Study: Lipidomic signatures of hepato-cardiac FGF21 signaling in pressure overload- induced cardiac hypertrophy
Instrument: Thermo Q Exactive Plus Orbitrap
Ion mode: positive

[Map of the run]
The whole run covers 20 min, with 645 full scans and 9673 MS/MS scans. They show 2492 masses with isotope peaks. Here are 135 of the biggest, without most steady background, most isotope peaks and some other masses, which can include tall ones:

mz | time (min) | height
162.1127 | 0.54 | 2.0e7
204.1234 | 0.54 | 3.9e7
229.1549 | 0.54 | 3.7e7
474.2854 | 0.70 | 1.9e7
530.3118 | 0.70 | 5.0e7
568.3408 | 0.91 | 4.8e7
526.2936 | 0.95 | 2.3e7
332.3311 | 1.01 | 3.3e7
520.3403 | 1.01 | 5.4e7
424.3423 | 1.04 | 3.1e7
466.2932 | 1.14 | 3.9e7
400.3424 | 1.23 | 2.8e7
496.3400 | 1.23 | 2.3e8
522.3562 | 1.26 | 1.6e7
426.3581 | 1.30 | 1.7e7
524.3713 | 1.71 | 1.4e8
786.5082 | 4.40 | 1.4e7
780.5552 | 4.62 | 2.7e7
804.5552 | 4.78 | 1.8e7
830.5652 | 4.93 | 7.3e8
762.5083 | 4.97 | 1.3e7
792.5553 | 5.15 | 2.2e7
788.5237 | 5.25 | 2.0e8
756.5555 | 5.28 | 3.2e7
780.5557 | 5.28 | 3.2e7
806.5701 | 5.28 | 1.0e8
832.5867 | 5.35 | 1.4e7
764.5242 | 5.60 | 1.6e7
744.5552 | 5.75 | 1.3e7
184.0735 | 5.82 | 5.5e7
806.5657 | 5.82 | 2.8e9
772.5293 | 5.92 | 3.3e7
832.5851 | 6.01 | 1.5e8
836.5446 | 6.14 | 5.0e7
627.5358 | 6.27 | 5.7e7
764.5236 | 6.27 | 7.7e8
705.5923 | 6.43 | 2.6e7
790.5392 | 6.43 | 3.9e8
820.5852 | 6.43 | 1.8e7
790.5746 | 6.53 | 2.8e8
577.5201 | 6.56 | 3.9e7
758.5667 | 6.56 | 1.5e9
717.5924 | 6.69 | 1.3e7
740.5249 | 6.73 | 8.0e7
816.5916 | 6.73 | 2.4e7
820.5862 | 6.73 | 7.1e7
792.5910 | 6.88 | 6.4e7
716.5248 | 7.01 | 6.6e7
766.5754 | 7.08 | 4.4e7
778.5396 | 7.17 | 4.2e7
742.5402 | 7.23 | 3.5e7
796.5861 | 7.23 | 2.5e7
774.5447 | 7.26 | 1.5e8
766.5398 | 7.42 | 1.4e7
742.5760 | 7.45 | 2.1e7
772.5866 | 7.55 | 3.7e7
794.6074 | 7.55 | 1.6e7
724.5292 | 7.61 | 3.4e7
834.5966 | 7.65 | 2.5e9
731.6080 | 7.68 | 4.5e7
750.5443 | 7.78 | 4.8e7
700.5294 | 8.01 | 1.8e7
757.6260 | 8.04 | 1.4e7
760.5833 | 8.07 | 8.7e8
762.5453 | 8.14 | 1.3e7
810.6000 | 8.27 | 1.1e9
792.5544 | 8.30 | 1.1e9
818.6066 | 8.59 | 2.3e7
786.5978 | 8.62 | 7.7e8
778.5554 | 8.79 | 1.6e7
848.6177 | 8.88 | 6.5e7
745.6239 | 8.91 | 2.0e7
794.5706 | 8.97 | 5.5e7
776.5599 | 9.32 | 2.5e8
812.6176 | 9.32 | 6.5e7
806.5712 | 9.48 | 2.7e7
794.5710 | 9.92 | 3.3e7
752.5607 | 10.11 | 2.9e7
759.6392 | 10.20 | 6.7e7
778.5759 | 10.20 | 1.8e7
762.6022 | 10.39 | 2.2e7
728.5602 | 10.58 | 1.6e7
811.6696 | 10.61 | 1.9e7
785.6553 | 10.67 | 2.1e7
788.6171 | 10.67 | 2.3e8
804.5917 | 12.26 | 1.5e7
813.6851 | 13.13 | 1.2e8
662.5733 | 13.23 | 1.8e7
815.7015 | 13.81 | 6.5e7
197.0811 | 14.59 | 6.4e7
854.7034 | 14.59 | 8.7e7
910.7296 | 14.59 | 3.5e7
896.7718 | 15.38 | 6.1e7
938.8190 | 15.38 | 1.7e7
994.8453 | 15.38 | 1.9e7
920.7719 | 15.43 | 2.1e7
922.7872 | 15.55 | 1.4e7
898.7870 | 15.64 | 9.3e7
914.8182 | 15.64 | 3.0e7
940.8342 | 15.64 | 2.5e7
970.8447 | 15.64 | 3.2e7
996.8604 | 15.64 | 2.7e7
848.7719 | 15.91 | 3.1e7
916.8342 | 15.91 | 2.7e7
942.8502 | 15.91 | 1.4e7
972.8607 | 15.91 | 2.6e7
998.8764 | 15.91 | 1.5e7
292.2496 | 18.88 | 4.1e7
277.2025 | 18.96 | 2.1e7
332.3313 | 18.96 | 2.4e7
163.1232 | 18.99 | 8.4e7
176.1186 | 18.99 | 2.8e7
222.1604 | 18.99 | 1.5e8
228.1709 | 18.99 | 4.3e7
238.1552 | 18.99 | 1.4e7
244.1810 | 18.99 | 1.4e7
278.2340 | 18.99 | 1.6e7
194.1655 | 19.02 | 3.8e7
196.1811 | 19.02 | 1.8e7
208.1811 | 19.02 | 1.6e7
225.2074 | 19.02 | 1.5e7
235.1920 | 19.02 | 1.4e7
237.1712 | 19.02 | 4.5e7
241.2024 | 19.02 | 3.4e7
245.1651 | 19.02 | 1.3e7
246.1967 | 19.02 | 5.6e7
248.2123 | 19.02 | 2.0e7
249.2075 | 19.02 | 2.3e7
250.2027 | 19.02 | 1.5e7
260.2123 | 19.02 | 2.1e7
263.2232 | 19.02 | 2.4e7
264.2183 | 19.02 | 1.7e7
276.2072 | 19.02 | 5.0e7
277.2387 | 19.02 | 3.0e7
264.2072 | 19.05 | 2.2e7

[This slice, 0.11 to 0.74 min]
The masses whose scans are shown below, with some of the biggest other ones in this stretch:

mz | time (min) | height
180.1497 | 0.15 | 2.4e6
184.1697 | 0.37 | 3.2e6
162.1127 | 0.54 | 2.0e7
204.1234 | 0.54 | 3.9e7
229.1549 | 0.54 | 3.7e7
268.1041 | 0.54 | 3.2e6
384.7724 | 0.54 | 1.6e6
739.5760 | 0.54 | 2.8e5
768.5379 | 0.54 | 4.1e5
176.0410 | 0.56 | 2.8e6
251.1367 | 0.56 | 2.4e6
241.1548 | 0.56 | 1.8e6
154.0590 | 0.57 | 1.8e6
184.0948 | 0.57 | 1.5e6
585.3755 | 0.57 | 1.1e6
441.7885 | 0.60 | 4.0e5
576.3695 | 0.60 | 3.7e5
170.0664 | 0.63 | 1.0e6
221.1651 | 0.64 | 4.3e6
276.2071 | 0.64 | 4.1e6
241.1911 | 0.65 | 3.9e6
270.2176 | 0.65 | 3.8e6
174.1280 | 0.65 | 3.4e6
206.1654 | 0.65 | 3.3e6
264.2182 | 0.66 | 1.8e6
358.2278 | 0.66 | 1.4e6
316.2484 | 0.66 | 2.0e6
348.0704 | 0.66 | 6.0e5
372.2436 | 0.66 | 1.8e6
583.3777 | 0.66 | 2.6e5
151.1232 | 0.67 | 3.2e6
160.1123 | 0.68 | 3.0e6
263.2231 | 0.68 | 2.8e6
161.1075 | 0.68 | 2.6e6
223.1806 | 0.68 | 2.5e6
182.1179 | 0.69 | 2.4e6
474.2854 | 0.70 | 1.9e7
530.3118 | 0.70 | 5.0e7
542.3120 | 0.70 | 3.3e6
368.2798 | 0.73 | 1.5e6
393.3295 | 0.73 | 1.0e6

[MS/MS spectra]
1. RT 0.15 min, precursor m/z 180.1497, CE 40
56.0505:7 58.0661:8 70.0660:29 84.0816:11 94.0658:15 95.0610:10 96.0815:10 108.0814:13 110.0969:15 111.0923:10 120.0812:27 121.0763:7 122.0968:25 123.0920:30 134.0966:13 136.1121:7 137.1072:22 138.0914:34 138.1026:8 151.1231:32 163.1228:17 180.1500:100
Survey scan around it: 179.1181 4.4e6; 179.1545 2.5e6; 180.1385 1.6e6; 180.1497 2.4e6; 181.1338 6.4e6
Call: Ion formula C10H18N3+; adduct and structure open. (p = 0.99) The spectrum may be mixed.
Peak assignments: 56.0505: C3H6N+; 58.0661: C3H8N+; 70.0660: C4H8N+; 84.0816: C5H10N+; 94.0658: C6H8N+; 95.0610: C5H7N2+; 96.0815: C6H10N+; 108.0814: C7H10N+; 110.0969: C7H12N+; 111.0923: C6H11N2+; 121.0763: C7H9N2+; 123.0920: C7H11N2+; 136.1121: C9H14N+; 137.1072: C8H13N2+; 138.1026: C7H12N3+; 151.1231: C9H15N2+; 180.1500: precursor

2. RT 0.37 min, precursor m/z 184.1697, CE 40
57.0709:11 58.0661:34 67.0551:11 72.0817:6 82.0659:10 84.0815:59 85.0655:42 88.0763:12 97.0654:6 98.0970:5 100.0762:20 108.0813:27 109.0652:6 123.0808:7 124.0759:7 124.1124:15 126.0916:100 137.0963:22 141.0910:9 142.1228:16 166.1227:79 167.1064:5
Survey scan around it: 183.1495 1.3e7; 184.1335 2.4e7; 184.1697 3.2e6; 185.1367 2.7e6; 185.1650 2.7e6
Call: Ion formula C11H22NO+; adduct and structure open. Another ion of the same compound would help confirm this. (p = 0.91).
Peak assignments: 57.0709: C4H9+; 58.0661: C3H8N+; 67.0551: C5H7+; 72.0817: C4H10N+; 82.0659: C5H8N+; 84.0815: C5H10N+; 85.0655: C5H9O+; 88.0763: C4H10NO+; 97.0654: C6H9O+; 98.0970: C6H12N+; 100.0762: C5H10NO+; 124.1124: C8H14N+; 126.0916: C7H12NO+; 142.1228: C8H16NO+

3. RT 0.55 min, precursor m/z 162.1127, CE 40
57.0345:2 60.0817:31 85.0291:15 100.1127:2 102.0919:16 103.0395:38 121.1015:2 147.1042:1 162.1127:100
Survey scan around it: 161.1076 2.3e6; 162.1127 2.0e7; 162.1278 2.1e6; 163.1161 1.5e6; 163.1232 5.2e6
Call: Ion formula C7H16NO3+; adduct and structure open. (p = 1.00).
Peak assignments: 57.0345: C3H5O+; 60.0817: C3H10N+; 85.0291: C4H5O2+; 100.1127: C6H14N+; 102.0919: C5H12NO+; 103.0395: C4H7O3+; 162.1127: precursor

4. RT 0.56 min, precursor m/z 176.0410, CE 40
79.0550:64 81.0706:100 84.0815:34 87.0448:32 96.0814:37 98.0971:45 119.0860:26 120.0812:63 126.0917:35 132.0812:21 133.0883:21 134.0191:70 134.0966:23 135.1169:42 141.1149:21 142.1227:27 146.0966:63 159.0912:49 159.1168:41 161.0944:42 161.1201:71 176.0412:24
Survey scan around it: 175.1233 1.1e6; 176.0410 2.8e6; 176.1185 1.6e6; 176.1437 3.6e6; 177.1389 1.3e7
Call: Unknown. The spectrum may be mixed.

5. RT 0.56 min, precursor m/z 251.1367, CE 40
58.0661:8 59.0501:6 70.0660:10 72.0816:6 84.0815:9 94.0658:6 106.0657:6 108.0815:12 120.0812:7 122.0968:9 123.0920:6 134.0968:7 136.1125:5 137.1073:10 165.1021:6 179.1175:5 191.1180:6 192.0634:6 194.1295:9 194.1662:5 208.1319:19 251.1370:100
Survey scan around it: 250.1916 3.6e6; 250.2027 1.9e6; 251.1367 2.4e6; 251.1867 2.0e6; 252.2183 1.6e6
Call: Ion formula C11H20N2NaO3+; adduct and structure open. Another ion of the same compound would help confirm this. (p = 0.98).
Peak assignments: 58.0661: C3H8N+; 59.0501: C3H7O+; 70.0660: C4H8N+; 72.0816: C4H10N+; 84.0815: C5H10N+; 94.0658: C6H8N+; 106.0657: C7H8N+; 108.0815: C7H10N+; 123.0920: C7H11N2+; 136.1125: C9H14N+; 137.1073: C8H13N2+; 191.1180: C11H15N2O+; 192.0634: C8H11NNaO3+; 208.1319: C10H19NNaO2+; 251.1370: precursor

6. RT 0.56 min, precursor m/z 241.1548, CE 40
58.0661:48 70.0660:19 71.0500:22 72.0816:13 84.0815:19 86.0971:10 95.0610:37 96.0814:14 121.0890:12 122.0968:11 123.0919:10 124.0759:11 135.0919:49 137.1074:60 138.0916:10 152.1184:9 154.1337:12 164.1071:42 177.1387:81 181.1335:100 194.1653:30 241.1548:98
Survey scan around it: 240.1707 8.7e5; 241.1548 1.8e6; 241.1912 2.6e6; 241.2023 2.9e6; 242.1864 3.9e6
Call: Ion formula C12H21N2O3+; adduct and structure open. (p = 0.98) Class: Carboxylic acids and derivatives. A better scan would help confirm this. The spectrum may be mixed.
Peak assignments: 58.0661: C3H8N+; 70.0660: C4H8N+; 71.0500: C4H7O+; 72.0816: C4H10N+; 84.0815: C5H10N+; 86.0971: C5H12N+; 95.0610: C5H7N2+; 96.0814: C6H10N+; 121.0890: C8H11N+•; 123.0919: C7H11N2+; 124.0759: C7H10NO+; 137.1074: C8H13N2+; 138.0916: C8H12NO+; 164.1071: C10H14NO+; 177.1387: C11H17N2+; 241.1548: precursor
Candidates for C12H21N2O3 [M]+, with the chance of each: N,N-dimethyl-prolyl-proline, C[N+]1(C)CCCC1C(=O)N1CCCC1C(=O)O 0.29; not listed 0.71

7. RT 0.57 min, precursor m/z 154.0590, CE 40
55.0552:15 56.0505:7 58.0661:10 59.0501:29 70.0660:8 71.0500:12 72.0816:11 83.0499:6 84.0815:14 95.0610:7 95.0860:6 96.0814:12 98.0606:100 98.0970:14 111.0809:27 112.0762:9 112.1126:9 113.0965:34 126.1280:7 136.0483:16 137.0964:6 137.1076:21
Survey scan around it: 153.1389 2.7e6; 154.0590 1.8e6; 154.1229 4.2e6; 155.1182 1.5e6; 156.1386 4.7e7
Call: Ion formula probably C4H9N3NaO2+. The call may need more than this one scan. Much of the strong signal is not assigned to this ion. The spectrum may be mixed.

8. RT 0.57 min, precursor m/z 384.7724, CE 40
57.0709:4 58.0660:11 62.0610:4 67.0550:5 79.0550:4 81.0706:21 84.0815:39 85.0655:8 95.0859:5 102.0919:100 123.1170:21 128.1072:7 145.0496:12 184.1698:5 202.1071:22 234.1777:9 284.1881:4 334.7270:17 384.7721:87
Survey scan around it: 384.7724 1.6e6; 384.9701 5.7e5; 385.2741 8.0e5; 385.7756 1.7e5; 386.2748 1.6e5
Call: Fragments with one fitting formula: 123.1170 C9H15+, 102.0919 C5H12NO+, 95.0859 C7H11+, 85.0655 C5H9O+, 84.0815 C5H10N+, 81.0706 C6H9+, 67.0550 C5H7+, 58.0660 C3H8N+. Possible markers: 84.0815 (lysine or pipecolate immonium).

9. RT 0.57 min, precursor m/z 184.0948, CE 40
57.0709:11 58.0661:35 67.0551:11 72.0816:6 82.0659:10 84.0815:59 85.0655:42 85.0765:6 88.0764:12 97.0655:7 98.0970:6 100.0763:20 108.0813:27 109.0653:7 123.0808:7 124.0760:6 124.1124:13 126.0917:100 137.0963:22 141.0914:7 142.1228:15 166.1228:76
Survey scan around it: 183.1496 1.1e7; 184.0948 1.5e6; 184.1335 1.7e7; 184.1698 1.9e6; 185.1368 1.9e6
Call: Ion formula C7H15NNaO3+; adduct and structure open. Another ion of the same compound would help confirm this. (p = 0.97).
Peak assignments: 57.0709: C4H9+; 58.0661: C3H8N+; 67.0551: C5H7+; 72.0816: C4H10N+; 82.0659: C5H8N+; 84.0815: C5H10N+; 85.0655: C5H9O+; 88.0764: C4H10NO+; 97.0655: C6H9O+; 98.0970: C6H12N+; 100.0763: C5H10NO+; 108.0813: C7H10N+; 109.0653: C7H9O+; 124.0760: C7H10NO+; 126.0917: C7H12NO+

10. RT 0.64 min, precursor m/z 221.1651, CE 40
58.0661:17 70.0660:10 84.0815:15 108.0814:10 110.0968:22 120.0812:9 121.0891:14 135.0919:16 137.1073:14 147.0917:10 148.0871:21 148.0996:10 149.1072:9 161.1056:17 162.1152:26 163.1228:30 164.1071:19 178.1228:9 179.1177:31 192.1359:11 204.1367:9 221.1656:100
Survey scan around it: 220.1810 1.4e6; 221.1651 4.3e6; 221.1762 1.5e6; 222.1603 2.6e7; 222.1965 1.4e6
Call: Ion formula C13H21N2O+; adduct and structure open. Another ion of the same compound would help confirm this. (p = 0.93).
Peak assignments: 58.0661: C3H8N+; 70.0660: C4H8N+; 84.0815: C5H10N+; 108.0814: C7H10N+; 110.0968: C7H12N+; 121.0891: C8H11N+•; 137.1073: C8H13N2+; 147.0917: C9H11N2+; 148.0996: C9H12N2+•; 149.1072: C9H13N2+; 162.1152: C10H14N2+•; 164.1071: C10H14NO+; 178.1228: C11H16NO+; 221.1656: precursor

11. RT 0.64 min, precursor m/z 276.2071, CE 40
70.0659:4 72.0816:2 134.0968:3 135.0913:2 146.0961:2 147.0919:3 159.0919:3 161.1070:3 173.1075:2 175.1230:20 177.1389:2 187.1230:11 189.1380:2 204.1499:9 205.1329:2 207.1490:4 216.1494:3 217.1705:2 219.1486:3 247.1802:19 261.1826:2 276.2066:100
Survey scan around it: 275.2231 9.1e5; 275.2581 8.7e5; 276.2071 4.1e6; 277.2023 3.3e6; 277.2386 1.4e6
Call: Fragments with one fitting formula: 147.0919 C9H11N2+, 72.0816 C4H10N+, 70.0659 C4H8N+. Possible markers: 70.0659 (proline immonium).

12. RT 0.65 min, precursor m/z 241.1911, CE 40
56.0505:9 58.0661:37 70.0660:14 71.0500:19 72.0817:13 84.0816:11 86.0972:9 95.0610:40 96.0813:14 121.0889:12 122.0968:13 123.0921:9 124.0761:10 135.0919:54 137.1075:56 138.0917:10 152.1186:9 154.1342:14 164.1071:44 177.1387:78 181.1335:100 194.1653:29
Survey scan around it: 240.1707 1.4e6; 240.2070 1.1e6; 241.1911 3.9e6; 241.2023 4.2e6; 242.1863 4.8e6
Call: Ion formula probably C13H25N2O2+. Another ion of the same compound would help confirm this. (p = 0.86) The spectrum may be mixed.
Peak assignments: 56.0505: C3H6N+; 58.0661: C3H8N+; 70.0660: C4H8N+; 71.0500: C4H7O+; 72.0817: C4H10N+; 84.0816: C5H10N+; 86.0972: C5H12N+; 95.0610: C5H7N2+; 96.0813: C6H10N+; 121.0889: C8H11N+•; 123.0921: C7H11N2+; 124.0761: C7H10NO+; 137.1075: C8H13N2+; 138.0917: C8H12NO+; 164.1071: C10H14NO+; 177.1387: C11H17N2+

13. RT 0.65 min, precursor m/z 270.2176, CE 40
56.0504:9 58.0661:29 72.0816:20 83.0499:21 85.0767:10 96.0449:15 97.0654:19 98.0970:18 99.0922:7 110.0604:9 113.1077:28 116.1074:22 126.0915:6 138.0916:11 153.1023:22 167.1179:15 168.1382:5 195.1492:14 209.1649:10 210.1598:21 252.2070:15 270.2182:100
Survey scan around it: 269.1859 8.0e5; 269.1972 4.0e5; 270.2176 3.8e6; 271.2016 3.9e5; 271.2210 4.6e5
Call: Losses from the precursor: H2O to 252.2070. Fragments with one fitting formula: 116.1074 C6H14NO+, 113.1077 C6H13N2+, 110.0604 C6H8NO+, 99.0922 C5H11N2+, 98.0970 C6H12N+, 97.0654 C6H9O+, 96.0449 C5H6NO+, 85.0767 C4H9N2+, 83.0499 C5H7O+, 72.0816 C4H10N+, 58.0661 C3H8N+, 56.0504 C3H6N+.

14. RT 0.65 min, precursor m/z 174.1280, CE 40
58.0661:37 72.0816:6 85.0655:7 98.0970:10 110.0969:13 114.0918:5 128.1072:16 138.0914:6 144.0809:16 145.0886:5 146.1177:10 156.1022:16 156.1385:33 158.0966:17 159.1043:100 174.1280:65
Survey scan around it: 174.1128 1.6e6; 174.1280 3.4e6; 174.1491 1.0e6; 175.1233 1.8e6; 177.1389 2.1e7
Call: Likely formula C12H15N ([M+H]+, ion C12H16N+). (p = 0.75).
Peak assignments: 58.0661: C3H8N+; 72.0816: C4H10N+; 98.0970: C6H12N+; 110.0969: C7H12N+; 144.0809: C10H10N+; 158.0966: C11H12N+; 159.1043: C11H13N+•; 174.1280: precursor
Candidates for C12H15N [M+H]+, with the chance of each: 2,3,3,5-tetramethylindole, CC1=Nc2ccc(C)cc2C1(C)C 0.10; not listed 0.90

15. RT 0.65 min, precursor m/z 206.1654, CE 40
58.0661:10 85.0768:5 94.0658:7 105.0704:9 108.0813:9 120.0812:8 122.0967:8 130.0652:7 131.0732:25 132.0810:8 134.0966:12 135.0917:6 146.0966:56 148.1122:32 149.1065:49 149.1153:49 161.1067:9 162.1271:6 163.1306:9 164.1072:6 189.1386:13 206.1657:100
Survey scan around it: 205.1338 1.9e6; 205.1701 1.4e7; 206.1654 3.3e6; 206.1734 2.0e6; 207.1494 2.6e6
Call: Fragments with one fitting formula: 132.0810 C9H10N+, 108.0813 C7H10N+, 105.0704 C8H9+, 94.0658 C6H8N+, 85.0768 C4H9N2+, 58.0661 C3H8N+. The spectrum may be mixed.

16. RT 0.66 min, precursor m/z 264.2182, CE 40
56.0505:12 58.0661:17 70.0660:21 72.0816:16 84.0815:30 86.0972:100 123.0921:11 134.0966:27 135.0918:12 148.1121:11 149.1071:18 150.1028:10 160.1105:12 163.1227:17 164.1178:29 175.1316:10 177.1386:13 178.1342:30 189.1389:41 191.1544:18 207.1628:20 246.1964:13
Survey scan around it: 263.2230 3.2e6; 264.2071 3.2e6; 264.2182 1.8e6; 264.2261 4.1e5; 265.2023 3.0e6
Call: Fragments with one fitting formula: 150.1028 C8H12N3+, 123.0921 C7H11N2+, 86.0972 C5H12N+, 72.0816 C4H10N+, 58.0661 C3H8N+. Possible markers: 86.0972 (leucine or isoleucine immonium). The spectrum may be mixed.

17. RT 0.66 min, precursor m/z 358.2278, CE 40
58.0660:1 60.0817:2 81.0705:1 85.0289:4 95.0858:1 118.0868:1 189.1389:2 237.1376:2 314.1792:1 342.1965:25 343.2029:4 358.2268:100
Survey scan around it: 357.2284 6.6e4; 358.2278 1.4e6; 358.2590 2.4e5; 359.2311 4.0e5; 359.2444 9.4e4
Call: Fragments with one fitting formula: 85.0289 C4H5O2+, 81.0705 C6H9+, 60.0817 C3H10N+.

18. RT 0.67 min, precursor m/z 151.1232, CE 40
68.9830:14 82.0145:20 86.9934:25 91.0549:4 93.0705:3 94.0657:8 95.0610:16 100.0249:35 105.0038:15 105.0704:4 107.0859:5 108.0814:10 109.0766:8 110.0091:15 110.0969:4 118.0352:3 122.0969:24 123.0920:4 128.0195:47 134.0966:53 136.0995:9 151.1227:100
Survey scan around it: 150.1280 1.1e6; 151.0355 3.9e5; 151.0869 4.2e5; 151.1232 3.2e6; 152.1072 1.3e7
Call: Likely formula C9H14N2 ([M+H]+, ion C9H15N2+).

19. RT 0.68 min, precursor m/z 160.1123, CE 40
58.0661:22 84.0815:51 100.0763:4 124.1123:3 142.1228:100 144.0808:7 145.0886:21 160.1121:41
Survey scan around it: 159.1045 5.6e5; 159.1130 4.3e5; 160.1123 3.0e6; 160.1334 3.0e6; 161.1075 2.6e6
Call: Likely formula C11H13N ([M+H]+, ion C11H14N+). The spectrum may be mixed.

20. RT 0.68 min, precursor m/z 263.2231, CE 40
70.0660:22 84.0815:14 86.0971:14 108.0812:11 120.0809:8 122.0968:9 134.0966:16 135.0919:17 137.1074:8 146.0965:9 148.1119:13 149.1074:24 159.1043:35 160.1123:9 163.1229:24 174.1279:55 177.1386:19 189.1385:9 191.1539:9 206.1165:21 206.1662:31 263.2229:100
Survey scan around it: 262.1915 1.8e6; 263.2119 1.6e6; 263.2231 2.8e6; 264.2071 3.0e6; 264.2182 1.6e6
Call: Fragments with one fitting formula: 108.0812 C7H10N+, 86.0971 C5H12N+, 84.0815 C5H10N+, 70.0660 C4H8N+. Possible markers: 86.0971 (leucine or isoleucine immonium), 84.0815 (lysine or pipecolate immonium), 70.0660 (proline immonium). The spectrum may be mixed.

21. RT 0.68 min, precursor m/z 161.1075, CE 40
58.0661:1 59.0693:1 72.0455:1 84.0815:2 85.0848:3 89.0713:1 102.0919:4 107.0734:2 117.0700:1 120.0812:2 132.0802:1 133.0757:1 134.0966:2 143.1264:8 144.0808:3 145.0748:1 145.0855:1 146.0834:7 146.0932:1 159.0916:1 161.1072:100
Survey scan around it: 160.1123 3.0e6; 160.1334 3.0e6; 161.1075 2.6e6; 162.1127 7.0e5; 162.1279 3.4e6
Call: Ion formula probably C10H13N2+. The call may need more than this one scan.

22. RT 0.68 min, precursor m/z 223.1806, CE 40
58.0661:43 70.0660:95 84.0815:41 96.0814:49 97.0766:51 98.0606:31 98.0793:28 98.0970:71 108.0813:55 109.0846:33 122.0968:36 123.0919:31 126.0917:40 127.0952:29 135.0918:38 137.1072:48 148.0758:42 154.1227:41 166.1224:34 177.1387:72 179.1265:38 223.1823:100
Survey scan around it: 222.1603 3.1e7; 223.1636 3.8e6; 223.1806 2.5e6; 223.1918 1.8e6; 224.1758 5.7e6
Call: Ion formula probably C13H23N2O+. Another ion of the same compound would help confirm this. (p = 0.90) The spectrum may be mixed.
Peak assignments: 58.0661: C3H8N+; 70.0660: C4H8N+; 84.0815: C5H10N+; 96.0814: C6H10N+; 97.0766: C5H9N2+; 98.0606: C5H8NO+; 98.0970: C6H12N+; 108.0813: C7H10N+; 123.0919: C7H11N2+; 126.0917: C7H12NO+; 137.1072: C8H13N2+; 154.1227: C9H16NO+; 177.1387: C11H17N2+; 223.1823: precursor

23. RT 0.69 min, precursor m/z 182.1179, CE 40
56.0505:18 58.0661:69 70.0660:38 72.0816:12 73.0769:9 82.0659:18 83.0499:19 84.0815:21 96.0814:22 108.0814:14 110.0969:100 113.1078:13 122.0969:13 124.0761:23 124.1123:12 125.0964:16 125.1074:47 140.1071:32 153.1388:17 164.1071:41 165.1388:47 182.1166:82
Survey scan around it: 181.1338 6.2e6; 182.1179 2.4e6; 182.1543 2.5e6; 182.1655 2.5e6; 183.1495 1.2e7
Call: Losses from the precursor: H2O to 164.1071, C2H2O to 140.1071. Fragments with one fitting formula: 125.1074 C7H13N2+, 124.1123 C8H14N+, 124.0761 C7H10NO+, 113.1078 C6H13N2+, 110.0969 C7H12N+, 108.0814 C7H10N+, 96.0814 C6H10N+, 84.0815 C5H10N+, 83.0499 C5H7O+, 82.0659 C5H8N+, 73.0769 C3H9N2+, 72.0816 C4H10N+, 70.0660 C4H8N+, 58.0661 C3H8N+. Possible markers: 84.0815 (lysine or pipecolate immonium), 70.0660 (proline immonium). The spectrum may be mixed.

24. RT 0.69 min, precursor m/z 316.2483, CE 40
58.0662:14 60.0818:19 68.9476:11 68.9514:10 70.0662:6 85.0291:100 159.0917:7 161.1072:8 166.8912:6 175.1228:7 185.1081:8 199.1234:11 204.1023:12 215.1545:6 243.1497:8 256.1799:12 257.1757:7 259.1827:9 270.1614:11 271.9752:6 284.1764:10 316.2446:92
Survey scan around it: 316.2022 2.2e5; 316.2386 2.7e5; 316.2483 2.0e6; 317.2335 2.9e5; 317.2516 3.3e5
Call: CAR 10:0, C17H33NO4, [M+H]+; acylcarnitine by its class-specific fragments.
Peak assignments: 58.0662: C3H8N+; 60.0818: C3H10N+; 70.0662: C4H8N+; 85.0291: C4H5O2+; 257.1757: C14H25O4+

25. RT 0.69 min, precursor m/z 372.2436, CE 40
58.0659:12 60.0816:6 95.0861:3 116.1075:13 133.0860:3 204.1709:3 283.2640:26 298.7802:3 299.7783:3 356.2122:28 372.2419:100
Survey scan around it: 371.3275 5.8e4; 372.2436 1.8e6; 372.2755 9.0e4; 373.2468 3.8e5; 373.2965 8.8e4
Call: Fragments with one fitting formula: 116.1075 C6H14NO+, 95.0861 C7H11+, 60.0816 C3H10N+, 58.0659 C3H8N+.

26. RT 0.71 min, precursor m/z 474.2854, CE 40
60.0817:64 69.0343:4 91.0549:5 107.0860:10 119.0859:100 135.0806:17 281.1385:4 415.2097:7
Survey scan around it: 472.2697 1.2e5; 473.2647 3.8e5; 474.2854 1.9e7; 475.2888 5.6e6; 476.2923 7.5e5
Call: Fragments with one fitting formula: 119.0859 C9H11+, 107.0860 C8H11+, 60.0817 C3H10N+.

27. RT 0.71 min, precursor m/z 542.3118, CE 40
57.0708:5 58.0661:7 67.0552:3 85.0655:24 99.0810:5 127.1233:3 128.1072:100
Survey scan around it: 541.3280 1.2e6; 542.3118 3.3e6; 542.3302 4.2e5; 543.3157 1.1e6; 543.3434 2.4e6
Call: The ion is best explained as C31H44NO7+.
Peak assignments: 57.0708: C4H9+; 58.0661: C3H8N+; 85.0655: C5H9O+; 99.0810: C6H11O+; 128.1072: C7H14NO+

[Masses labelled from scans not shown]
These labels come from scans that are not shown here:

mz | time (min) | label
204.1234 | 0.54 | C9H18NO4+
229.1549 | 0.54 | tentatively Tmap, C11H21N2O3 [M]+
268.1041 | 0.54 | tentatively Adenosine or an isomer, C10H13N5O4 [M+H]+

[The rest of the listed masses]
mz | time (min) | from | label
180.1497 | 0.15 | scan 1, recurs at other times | C10H18N3+ (the spectrum may be mixed) (perhaps background, or a peak's tail)
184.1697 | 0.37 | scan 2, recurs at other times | probably C11H22NO+ (perhaps background, or a peak's tail)
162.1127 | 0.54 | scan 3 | C7H16NO3+
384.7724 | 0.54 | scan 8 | unassigned
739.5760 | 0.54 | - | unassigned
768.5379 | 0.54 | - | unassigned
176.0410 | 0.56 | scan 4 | unassigned
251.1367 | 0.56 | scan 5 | probably C11H20N2NaO3+
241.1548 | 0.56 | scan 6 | probably C12H21N2O3+ (the spectrum may be mixed)
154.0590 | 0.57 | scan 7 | tentatively C4H9N3NaO2+ (the spectrum may be mixed)
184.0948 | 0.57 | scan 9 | probably C7H15NNaO3+
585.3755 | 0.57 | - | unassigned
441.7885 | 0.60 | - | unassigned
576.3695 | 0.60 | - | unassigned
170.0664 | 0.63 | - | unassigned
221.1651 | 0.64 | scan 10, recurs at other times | probably C13H21N2O+ (perhaps background, or a peak's tail)
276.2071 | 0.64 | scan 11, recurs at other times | unassigned (perhaps background, or a peak's tail)
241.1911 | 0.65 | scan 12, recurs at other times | tentatively C13H25N2O2+ (the spectrum may be mixed) (perhaps background, or a peak's tail)
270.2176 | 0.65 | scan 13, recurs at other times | unassigned (perhaps background, or a peak's tail)
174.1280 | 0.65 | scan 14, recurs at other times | probably C12H15N [M+H]+ (perhaps background, or a peak's tail)
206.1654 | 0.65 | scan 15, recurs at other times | unassigned (perhaps background, or a peak's tail)
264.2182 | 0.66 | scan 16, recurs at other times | unassigned (perhaps background, or a peak's tail)
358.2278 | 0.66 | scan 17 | unassigned
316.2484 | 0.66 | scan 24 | CAR 10:0, C17H33NO4 [M+H]+
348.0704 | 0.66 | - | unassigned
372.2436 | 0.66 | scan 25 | unassigned
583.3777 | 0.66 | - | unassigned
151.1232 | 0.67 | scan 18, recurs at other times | probably C9H14N2 [M+H]+ (perhaps background, or a peak's tail)
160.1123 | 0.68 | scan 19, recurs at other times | probably C11H13N [M+H]+ (the spectrum may be mixed) (perhaps background, or a peak's tail)
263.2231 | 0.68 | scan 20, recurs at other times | unassigned (perhaps background, or a peak's tail)
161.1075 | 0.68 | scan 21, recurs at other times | tentatively C10H13N2+ (perhaps background, or a peak's tail)
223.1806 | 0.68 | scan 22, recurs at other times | tentatively C13H23N2O+ (the spectrum may be mixed) (perhaps background, or a peak's tail)
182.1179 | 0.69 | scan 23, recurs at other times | unassigned (perhaps background, or a peak's tail)
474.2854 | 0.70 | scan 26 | unassigned
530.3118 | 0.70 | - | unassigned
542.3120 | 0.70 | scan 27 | C31H44NO7+
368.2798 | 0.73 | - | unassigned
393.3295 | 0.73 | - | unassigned